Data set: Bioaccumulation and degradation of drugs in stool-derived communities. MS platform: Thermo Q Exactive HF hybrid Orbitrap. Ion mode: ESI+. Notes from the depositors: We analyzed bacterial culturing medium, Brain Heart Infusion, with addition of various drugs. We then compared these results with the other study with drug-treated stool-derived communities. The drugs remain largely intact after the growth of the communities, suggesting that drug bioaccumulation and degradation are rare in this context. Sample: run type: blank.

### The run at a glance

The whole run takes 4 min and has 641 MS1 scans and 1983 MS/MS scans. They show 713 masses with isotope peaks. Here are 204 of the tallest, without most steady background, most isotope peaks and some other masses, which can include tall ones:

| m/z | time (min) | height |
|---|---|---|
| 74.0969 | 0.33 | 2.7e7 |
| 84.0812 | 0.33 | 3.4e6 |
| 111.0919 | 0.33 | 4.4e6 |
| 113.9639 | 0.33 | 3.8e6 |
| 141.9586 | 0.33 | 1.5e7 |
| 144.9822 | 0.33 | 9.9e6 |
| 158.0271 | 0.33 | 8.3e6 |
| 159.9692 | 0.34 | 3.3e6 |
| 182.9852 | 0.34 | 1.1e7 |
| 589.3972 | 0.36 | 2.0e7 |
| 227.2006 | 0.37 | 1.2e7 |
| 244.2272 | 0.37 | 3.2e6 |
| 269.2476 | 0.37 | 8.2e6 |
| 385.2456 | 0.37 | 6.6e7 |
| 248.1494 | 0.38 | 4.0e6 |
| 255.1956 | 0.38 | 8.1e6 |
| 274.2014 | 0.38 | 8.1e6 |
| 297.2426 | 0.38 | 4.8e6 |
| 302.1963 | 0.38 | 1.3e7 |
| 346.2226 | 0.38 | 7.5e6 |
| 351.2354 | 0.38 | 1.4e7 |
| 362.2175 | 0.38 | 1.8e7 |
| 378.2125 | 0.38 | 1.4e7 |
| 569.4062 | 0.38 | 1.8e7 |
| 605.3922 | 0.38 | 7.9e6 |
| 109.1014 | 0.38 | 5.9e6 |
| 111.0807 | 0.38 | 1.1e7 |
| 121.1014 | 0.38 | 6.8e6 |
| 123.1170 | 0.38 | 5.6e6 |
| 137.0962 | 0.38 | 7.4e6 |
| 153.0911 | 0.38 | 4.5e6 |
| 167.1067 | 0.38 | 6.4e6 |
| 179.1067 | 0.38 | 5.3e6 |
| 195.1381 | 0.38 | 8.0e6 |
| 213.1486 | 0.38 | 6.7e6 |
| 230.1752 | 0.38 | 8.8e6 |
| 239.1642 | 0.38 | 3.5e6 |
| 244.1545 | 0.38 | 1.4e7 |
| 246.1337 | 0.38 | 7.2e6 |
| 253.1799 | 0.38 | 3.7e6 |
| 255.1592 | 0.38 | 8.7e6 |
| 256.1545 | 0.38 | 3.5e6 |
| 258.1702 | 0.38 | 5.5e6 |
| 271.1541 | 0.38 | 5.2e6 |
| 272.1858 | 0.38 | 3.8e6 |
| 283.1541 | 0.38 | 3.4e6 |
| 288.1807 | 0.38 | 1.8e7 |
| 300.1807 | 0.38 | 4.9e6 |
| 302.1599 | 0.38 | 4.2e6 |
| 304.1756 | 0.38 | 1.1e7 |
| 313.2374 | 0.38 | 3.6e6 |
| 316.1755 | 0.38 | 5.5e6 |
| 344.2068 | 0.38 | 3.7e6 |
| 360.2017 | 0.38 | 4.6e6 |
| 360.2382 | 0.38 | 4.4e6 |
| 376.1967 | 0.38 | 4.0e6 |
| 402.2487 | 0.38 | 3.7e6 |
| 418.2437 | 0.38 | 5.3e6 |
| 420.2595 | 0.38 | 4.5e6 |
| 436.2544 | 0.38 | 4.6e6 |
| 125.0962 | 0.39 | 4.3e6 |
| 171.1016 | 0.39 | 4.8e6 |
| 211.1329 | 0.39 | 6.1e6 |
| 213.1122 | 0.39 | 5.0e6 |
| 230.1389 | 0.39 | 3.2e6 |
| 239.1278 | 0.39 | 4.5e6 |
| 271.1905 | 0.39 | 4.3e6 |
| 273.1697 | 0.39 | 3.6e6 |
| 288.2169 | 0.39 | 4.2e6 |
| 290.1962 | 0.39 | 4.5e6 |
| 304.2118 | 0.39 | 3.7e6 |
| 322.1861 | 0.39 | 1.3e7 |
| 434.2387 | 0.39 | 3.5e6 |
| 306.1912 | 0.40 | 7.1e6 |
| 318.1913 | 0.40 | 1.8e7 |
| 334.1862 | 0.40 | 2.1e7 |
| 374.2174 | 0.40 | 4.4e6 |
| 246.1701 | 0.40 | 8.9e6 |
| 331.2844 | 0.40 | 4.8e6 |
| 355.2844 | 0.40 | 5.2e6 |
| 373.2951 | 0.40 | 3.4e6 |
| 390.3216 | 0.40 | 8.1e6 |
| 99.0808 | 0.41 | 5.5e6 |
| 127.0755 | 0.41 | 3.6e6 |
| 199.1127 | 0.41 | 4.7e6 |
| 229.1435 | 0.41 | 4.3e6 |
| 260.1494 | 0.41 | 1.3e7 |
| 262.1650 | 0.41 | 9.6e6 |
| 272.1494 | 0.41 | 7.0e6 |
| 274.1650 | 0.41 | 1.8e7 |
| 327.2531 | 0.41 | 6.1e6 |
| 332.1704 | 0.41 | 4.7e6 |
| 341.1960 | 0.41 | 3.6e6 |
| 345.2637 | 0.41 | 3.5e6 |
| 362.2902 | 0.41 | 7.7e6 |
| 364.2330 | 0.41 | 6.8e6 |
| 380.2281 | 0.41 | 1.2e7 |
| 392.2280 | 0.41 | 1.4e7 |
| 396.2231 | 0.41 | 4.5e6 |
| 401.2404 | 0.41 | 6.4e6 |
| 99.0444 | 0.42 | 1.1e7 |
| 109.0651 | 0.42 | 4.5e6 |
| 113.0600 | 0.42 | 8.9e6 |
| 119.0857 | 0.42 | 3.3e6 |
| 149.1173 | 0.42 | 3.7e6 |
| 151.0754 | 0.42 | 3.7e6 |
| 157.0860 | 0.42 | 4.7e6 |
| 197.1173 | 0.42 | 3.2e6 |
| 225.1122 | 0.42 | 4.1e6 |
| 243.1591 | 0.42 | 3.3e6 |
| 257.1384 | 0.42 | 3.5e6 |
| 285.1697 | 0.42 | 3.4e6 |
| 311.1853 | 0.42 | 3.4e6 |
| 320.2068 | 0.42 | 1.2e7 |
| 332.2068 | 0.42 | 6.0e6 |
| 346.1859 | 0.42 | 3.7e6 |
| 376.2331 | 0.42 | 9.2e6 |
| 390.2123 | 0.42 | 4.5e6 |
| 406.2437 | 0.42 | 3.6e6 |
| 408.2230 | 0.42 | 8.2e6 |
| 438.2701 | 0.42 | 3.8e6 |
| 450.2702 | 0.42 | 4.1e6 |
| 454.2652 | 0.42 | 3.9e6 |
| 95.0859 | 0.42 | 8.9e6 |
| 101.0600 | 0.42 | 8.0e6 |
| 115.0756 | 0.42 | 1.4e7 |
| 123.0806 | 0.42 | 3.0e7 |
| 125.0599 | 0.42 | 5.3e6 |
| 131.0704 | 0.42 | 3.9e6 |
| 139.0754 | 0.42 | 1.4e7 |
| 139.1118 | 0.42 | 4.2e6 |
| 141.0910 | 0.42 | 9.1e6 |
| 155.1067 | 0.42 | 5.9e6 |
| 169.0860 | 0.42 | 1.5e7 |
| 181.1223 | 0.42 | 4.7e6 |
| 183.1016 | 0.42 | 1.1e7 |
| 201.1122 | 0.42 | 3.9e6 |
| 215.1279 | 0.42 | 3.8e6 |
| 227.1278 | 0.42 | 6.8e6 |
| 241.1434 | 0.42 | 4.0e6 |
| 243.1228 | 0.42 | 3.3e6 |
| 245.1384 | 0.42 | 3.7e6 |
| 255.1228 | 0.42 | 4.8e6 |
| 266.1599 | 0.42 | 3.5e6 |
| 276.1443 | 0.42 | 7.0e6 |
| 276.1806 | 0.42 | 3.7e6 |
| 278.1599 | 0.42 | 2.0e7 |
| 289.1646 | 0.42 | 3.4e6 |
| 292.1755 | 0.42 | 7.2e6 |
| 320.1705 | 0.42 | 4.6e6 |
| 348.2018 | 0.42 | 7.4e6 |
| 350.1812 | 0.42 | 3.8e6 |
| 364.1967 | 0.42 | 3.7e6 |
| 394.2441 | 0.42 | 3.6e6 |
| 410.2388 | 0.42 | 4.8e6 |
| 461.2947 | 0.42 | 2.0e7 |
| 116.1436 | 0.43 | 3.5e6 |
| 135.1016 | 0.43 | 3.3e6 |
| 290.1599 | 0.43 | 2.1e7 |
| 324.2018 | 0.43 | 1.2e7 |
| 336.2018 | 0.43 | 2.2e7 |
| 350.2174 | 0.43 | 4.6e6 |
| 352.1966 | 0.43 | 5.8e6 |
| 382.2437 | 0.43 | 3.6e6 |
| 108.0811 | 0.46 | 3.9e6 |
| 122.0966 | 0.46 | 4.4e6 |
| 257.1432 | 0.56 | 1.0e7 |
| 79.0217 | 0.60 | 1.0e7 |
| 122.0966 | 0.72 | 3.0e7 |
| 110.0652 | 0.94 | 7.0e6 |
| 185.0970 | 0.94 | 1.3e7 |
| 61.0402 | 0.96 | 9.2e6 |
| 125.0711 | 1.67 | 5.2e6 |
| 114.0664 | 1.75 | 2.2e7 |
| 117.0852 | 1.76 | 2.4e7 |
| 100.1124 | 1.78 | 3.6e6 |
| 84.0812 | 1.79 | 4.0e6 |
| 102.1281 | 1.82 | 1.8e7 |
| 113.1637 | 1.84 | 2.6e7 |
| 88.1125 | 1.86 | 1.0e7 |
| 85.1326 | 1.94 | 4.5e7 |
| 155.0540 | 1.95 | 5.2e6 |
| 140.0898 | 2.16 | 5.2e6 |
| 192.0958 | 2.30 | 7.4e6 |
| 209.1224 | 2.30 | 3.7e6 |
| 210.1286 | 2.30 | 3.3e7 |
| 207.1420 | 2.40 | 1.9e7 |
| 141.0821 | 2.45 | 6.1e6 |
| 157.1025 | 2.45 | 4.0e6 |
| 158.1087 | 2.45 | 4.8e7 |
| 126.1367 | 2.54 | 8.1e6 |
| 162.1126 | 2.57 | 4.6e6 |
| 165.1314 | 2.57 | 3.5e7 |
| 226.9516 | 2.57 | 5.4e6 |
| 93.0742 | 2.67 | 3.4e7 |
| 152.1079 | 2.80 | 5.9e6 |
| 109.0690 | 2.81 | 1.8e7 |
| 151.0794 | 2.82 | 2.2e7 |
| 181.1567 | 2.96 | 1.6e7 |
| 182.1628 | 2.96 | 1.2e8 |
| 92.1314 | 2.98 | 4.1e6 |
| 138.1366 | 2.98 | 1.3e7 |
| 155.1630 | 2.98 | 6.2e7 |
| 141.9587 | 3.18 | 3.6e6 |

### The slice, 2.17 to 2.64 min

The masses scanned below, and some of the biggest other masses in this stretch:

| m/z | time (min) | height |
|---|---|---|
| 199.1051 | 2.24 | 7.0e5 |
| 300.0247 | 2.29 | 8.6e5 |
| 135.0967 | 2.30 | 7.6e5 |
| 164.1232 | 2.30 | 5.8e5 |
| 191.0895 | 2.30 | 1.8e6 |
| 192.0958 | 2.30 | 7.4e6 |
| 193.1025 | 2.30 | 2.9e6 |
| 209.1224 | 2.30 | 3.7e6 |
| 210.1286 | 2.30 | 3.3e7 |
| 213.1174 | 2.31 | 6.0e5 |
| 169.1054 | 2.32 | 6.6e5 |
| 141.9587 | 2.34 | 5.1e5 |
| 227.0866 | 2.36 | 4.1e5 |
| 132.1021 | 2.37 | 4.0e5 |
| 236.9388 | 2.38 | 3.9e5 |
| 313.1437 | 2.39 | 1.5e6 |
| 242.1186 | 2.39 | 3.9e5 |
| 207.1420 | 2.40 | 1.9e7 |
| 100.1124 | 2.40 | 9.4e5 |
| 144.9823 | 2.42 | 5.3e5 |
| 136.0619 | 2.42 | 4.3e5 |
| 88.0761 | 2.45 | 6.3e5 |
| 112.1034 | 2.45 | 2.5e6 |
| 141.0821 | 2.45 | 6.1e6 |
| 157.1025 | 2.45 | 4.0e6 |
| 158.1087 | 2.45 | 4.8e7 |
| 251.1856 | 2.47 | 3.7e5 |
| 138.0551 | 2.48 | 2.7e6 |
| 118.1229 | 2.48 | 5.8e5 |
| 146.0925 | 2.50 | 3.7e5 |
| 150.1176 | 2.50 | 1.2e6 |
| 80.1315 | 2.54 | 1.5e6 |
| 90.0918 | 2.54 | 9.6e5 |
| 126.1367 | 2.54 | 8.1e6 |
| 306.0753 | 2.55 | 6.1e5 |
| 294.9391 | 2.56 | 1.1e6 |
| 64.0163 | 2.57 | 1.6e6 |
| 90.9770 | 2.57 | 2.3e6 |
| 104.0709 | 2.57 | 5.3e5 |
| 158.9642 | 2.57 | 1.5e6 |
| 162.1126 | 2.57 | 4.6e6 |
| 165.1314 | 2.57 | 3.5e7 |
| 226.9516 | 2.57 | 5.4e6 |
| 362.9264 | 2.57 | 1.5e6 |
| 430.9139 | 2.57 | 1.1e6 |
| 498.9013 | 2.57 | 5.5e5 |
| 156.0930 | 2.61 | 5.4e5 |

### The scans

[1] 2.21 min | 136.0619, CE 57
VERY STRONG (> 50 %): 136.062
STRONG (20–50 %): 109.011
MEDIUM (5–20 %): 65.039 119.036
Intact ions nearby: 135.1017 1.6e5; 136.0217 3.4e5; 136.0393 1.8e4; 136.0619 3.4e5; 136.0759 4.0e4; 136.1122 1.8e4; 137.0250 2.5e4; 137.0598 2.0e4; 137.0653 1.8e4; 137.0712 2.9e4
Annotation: Ion formula C5H6N5+; adduct and structure open. The spectrum may be mixed.

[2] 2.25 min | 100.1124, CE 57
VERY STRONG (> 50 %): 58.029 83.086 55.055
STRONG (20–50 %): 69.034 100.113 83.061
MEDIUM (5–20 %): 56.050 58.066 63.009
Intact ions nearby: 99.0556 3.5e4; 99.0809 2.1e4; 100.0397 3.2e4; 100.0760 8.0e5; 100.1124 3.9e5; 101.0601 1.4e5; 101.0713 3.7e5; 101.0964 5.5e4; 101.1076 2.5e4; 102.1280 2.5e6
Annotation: Losses from the precursor: NH3 to 83.086, C2H7N to 55.055. Fragments with one fitting formula: 83.086 C6H11+, 56.050 C3H6N+, 55.055 C4H7+. No confident formula. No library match. The spectrum may be mixed.

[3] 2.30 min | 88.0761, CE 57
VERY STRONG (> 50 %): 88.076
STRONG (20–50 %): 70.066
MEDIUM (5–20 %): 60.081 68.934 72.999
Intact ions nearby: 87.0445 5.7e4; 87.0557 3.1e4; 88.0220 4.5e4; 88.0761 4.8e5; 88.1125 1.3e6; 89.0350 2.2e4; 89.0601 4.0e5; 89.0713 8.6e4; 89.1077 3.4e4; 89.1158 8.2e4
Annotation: Likely formula C4H9NO ([M+H]+, ion C4H10NO+). The spectrum may be mixed.
Annotated peaks: 88.076 = C4H10NO+ (precursor) | 70.066 = C4H8N+ (loss of H2O) | 60.081 = C3H10N+ (loss of CO)
Ranked candidates for C4H9NO [M+H]+: 2-(1-Aziridinyl)ethanol, OCCN1CC1 0.34 | 2-aminobut-3-en-2-ol, C=CC(C)(N)O 0.06 | 1-(aziridin-1-yl)ethanol, CC(O)N1CC1 0.04 | not listed 0.56

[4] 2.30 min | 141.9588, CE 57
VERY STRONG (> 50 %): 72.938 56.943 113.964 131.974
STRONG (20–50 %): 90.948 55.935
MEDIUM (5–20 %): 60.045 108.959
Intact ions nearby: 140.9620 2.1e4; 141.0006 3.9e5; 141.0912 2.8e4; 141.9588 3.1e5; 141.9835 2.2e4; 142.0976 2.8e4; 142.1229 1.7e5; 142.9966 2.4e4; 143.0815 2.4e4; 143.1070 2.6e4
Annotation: Likely inorganic or metal-containing ion.

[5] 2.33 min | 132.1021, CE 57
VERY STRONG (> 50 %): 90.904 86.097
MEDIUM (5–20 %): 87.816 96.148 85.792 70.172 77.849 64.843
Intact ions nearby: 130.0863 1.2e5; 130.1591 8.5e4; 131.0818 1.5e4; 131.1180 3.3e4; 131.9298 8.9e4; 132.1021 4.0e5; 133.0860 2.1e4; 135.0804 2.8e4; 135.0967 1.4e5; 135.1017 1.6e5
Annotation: Ion formula C6H14NO2+; adduct and structure open. This scan alone may not settle the call. Some main peaks are unassigned, so the spectrum may be mixed.

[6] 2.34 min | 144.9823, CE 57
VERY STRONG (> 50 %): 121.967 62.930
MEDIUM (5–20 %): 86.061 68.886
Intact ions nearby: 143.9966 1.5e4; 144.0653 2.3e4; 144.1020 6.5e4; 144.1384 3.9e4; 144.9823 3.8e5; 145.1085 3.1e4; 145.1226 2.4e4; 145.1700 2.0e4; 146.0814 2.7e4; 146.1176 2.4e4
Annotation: Likely inorganic or metal-containing ion.

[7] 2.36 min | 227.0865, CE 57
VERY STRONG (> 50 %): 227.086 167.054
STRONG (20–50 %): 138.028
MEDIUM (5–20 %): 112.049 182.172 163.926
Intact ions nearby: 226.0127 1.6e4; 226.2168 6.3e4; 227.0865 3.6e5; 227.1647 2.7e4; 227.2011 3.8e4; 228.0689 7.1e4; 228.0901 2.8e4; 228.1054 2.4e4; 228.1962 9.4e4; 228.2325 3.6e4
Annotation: Likely siloxane background ion.

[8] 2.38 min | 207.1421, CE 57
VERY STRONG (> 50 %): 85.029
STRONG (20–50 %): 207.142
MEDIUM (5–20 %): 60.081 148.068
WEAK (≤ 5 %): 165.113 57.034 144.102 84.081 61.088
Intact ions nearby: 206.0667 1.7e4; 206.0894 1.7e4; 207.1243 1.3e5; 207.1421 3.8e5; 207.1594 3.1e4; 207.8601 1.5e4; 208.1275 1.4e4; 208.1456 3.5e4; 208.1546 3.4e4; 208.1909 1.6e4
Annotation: Losses from the precursor: C3H9N to 148.068. No confident formula. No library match.

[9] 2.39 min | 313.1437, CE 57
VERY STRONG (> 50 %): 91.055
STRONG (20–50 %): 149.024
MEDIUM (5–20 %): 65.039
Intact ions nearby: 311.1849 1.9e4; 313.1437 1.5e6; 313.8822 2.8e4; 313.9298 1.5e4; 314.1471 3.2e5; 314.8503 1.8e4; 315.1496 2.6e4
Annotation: Likely Benzyl butyl phthalate, CCCCOC(=O)c1ccccc1C(=O)OCc1ccccc1 or a close isomer (C19H20O4, [M+H]+). Likely class: Benzene and substituted derivatives.
Annotated peaks: 149.024 = C8H5O3+ | 91.055 = C7H7+ | 65.039 = C5H5+

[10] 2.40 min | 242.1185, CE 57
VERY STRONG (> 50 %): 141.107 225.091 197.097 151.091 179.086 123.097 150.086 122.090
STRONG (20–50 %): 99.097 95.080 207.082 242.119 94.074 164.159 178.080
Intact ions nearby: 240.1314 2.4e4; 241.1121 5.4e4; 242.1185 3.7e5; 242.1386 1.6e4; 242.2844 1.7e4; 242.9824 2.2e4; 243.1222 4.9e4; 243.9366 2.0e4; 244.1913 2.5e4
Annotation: Losses from the precursor: H2O + NH3 to 207.082, CH3NO to 197.097. No confident formula. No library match.

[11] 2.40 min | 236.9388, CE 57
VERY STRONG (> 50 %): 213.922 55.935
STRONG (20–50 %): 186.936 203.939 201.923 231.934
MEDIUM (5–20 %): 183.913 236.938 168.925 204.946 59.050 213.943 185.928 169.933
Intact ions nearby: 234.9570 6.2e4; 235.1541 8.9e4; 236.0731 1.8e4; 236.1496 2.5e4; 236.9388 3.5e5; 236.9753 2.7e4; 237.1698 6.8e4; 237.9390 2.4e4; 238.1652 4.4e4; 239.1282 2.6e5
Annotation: Likely inorganic or metal-containing ion.

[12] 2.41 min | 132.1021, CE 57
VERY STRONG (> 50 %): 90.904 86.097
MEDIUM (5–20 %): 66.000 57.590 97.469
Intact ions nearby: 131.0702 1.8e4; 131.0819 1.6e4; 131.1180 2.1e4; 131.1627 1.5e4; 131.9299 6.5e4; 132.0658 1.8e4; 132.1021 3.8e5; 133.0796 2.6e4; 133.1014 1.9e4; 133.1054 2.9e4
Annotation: Likely formula C6H13NO2 ([M+H]+, ion C6H14NO2+). Some main peaks are unassigned, so the spectrum may be mixed.

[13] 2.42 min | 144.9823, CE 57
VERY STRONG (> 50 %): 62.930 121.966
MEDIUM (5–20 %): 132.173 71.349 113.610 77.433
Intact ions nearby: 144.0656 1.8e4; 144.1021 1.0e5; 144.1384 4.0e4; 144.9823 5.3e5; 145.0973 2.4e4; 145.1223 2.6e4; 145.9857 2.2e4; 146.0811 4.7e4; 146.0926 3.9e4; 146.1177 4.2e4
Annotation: Likely inorganic or metal-containing ion. This scan alone may not settle the call.

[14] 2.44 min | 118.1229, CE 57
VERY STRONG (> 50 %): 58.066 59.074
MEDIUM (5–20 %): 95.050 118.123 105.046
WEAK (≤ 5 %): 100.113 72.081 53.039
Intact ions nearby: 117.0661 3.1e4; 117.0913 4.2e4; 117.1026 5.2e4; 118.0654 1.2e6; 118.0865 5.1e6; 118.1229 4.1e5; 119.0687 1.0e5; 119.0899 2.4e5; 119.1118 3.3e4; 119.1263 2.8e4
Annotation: Likely formula C6H15NO ([M+H]+, ion C6H16NO+). The spectrum may be mixed.
Annotated peaks: 118.123 = C6H16NO+ (precursor) | 100.113 = C6H14N+ (loss of H2O) | 58.066 = C3H8N+ (loss of C3H8O)
Ranked candidates for C6H16NO [M]+: 2-methylcholine, CC(O)C[N+](C)(C)C 0.12 | 3-hydroxypropyl(trimethyl)azanium, C[N+](C)(C)CCCO 0.04 | not listed 0.84

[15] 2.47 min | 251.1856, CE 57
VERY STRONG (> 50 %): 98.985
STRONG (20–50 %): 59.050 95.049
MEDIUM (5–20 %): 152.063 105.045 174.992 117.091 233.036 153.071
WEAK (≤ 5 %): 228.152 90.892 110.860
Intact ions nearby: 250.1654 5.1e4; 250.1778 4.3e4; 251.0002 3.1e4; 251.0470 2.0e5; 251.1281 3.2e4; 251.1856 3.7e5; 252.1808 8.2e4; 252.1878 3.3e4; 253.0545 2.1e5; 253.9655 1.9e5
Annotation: Likely formula C12H26O5 ([M+H]+, ion C12H27O5+). Some main peaks are unassigned, so the spectrum may be mixed.

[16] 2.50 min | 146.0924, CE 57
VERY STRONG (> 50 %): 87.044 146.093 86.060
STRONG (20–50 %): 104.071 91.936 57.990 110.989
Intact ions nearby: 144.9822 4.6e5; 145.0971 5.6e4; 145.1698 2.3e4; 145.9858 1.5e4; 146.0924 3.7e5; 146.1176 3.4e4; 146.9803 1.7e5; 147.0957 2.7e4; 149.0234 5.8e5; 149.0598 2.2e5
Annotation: Likely formula C5H11N3O2 ([M+H]+, ion C5H12N3O2+).
Annotated peaks: 146.093 = C5H12N3O2+ (precursor) | 104.071 = C4H10NO2+ (loss of CH2N2) | 87.044 = C4H7O2+ (loss of CH5N3) | 86.060 = C4H8NO+ (loss of CH4N2O)
Ranked candidates for C5H11N3O2 [M+H]+: 4-guanidinobutanoic acid, NC(N)=NCCCC(=O)O 0.27 | 4-(hydrazinylmethylideneamino)butanoic acid, NN=CNCCCC(=O)O 0.21 | not listed 0.52

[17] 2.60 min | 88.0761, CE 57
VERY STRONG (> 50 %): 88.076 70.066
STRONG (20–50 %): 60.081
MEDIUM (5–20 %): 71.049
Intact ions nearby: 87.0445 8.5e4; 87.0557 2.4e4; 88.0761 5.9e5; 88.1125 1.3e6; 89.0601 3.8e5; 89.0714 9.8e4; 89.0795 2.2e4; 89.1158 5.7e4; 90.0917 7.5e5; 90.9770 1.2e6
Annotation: Likely formula C4H9NO ([M+H]+, ion C4H10NO+).
Annotated peaks: 88.076 = C4H10NO+ (precursor) | 71.049 = C4H7O+ (loss of NH3) | 70.066 = C4H8N+ (loss of H2O) | 60.081 = C3H10N+ (loss of CO)
Ranked candidates for C4H9NO [M+H]+: 3-aminobutan-2-one, CC(=O)C(C)N 0.07 | Isobutyramide, CC(C)C(N)=O 0.05 | not listed 0.88

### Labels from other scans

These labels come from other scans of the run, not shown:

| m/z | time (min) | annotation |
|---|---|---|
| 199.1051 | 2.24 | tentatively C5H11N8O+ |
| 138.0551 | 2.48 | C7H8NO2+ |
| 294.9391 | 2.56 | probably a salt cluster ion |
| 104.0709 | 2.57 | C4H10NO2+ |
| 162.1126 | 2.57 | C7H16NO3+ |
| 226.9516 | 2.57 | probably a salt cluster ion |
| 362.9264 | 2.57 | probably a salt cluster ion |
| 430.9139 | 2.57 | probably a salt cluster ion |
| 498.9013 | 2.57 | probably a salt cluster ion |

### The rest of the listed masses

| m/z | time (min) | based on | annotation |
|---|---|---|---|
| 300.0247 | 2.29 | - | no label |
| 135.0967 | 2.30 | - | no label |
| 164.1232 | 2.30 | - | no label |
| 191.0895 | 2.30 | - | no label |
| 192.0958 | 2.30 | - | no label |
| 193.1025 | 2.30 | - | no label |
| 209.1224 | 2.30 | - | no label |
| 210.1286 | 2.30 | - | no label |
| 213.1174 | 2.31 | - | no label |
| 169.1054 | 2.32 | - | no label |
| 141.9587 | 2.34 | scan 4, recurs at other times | probably an inorganic or metal-containing ion (perhaps background, or a peak's tail) |
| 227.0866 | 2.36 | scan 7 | probably a siloxane background ion |
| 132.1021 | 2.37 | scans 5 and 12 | probably C6H13NO2 [M+H]+ (the spectrum may be mixed) |
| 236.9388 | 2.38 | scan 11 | probably an inorganic or metal-containing ion |
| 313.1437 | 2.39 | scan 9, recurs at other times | likely Benzyl butyl phthalate or an isomer, C19H20O4 [M+H]+, usually a lab contaminant (perhaps background, or a peak's tail) |
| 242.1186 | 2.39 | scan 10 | no label |
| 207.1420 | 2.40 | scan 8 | no label |
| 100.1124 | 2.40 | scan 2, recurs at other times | no label (perhaps background, or a peak's tail) |
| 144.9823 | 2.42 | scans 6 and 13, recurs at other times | probably an inorganic or metal-containing ion (perhaps background, or a peak's tail) |
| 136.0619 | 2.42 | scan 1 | probably C5H6N5+ (the spectrum may be mixed) |
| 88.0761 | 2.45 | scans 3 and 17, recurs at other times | probably C4H9NO [M+H]+ (the spectrum may be mixed) (perhaps background, or a peak's tail) |
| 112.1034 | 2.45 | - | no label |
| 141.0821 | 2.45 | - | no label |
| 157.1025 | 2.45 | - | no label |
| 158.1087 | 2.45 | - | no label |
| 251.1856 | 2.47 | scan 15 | probably C12H26O5 [M+H]+ (the spectrum may be mixed) |
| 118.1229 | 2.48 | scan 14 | probably C6H15NO [M+H]+ (the spectrum may be mixed) |
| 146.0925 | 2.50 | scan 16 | probably C5H11N3O2 [M+H]+ |
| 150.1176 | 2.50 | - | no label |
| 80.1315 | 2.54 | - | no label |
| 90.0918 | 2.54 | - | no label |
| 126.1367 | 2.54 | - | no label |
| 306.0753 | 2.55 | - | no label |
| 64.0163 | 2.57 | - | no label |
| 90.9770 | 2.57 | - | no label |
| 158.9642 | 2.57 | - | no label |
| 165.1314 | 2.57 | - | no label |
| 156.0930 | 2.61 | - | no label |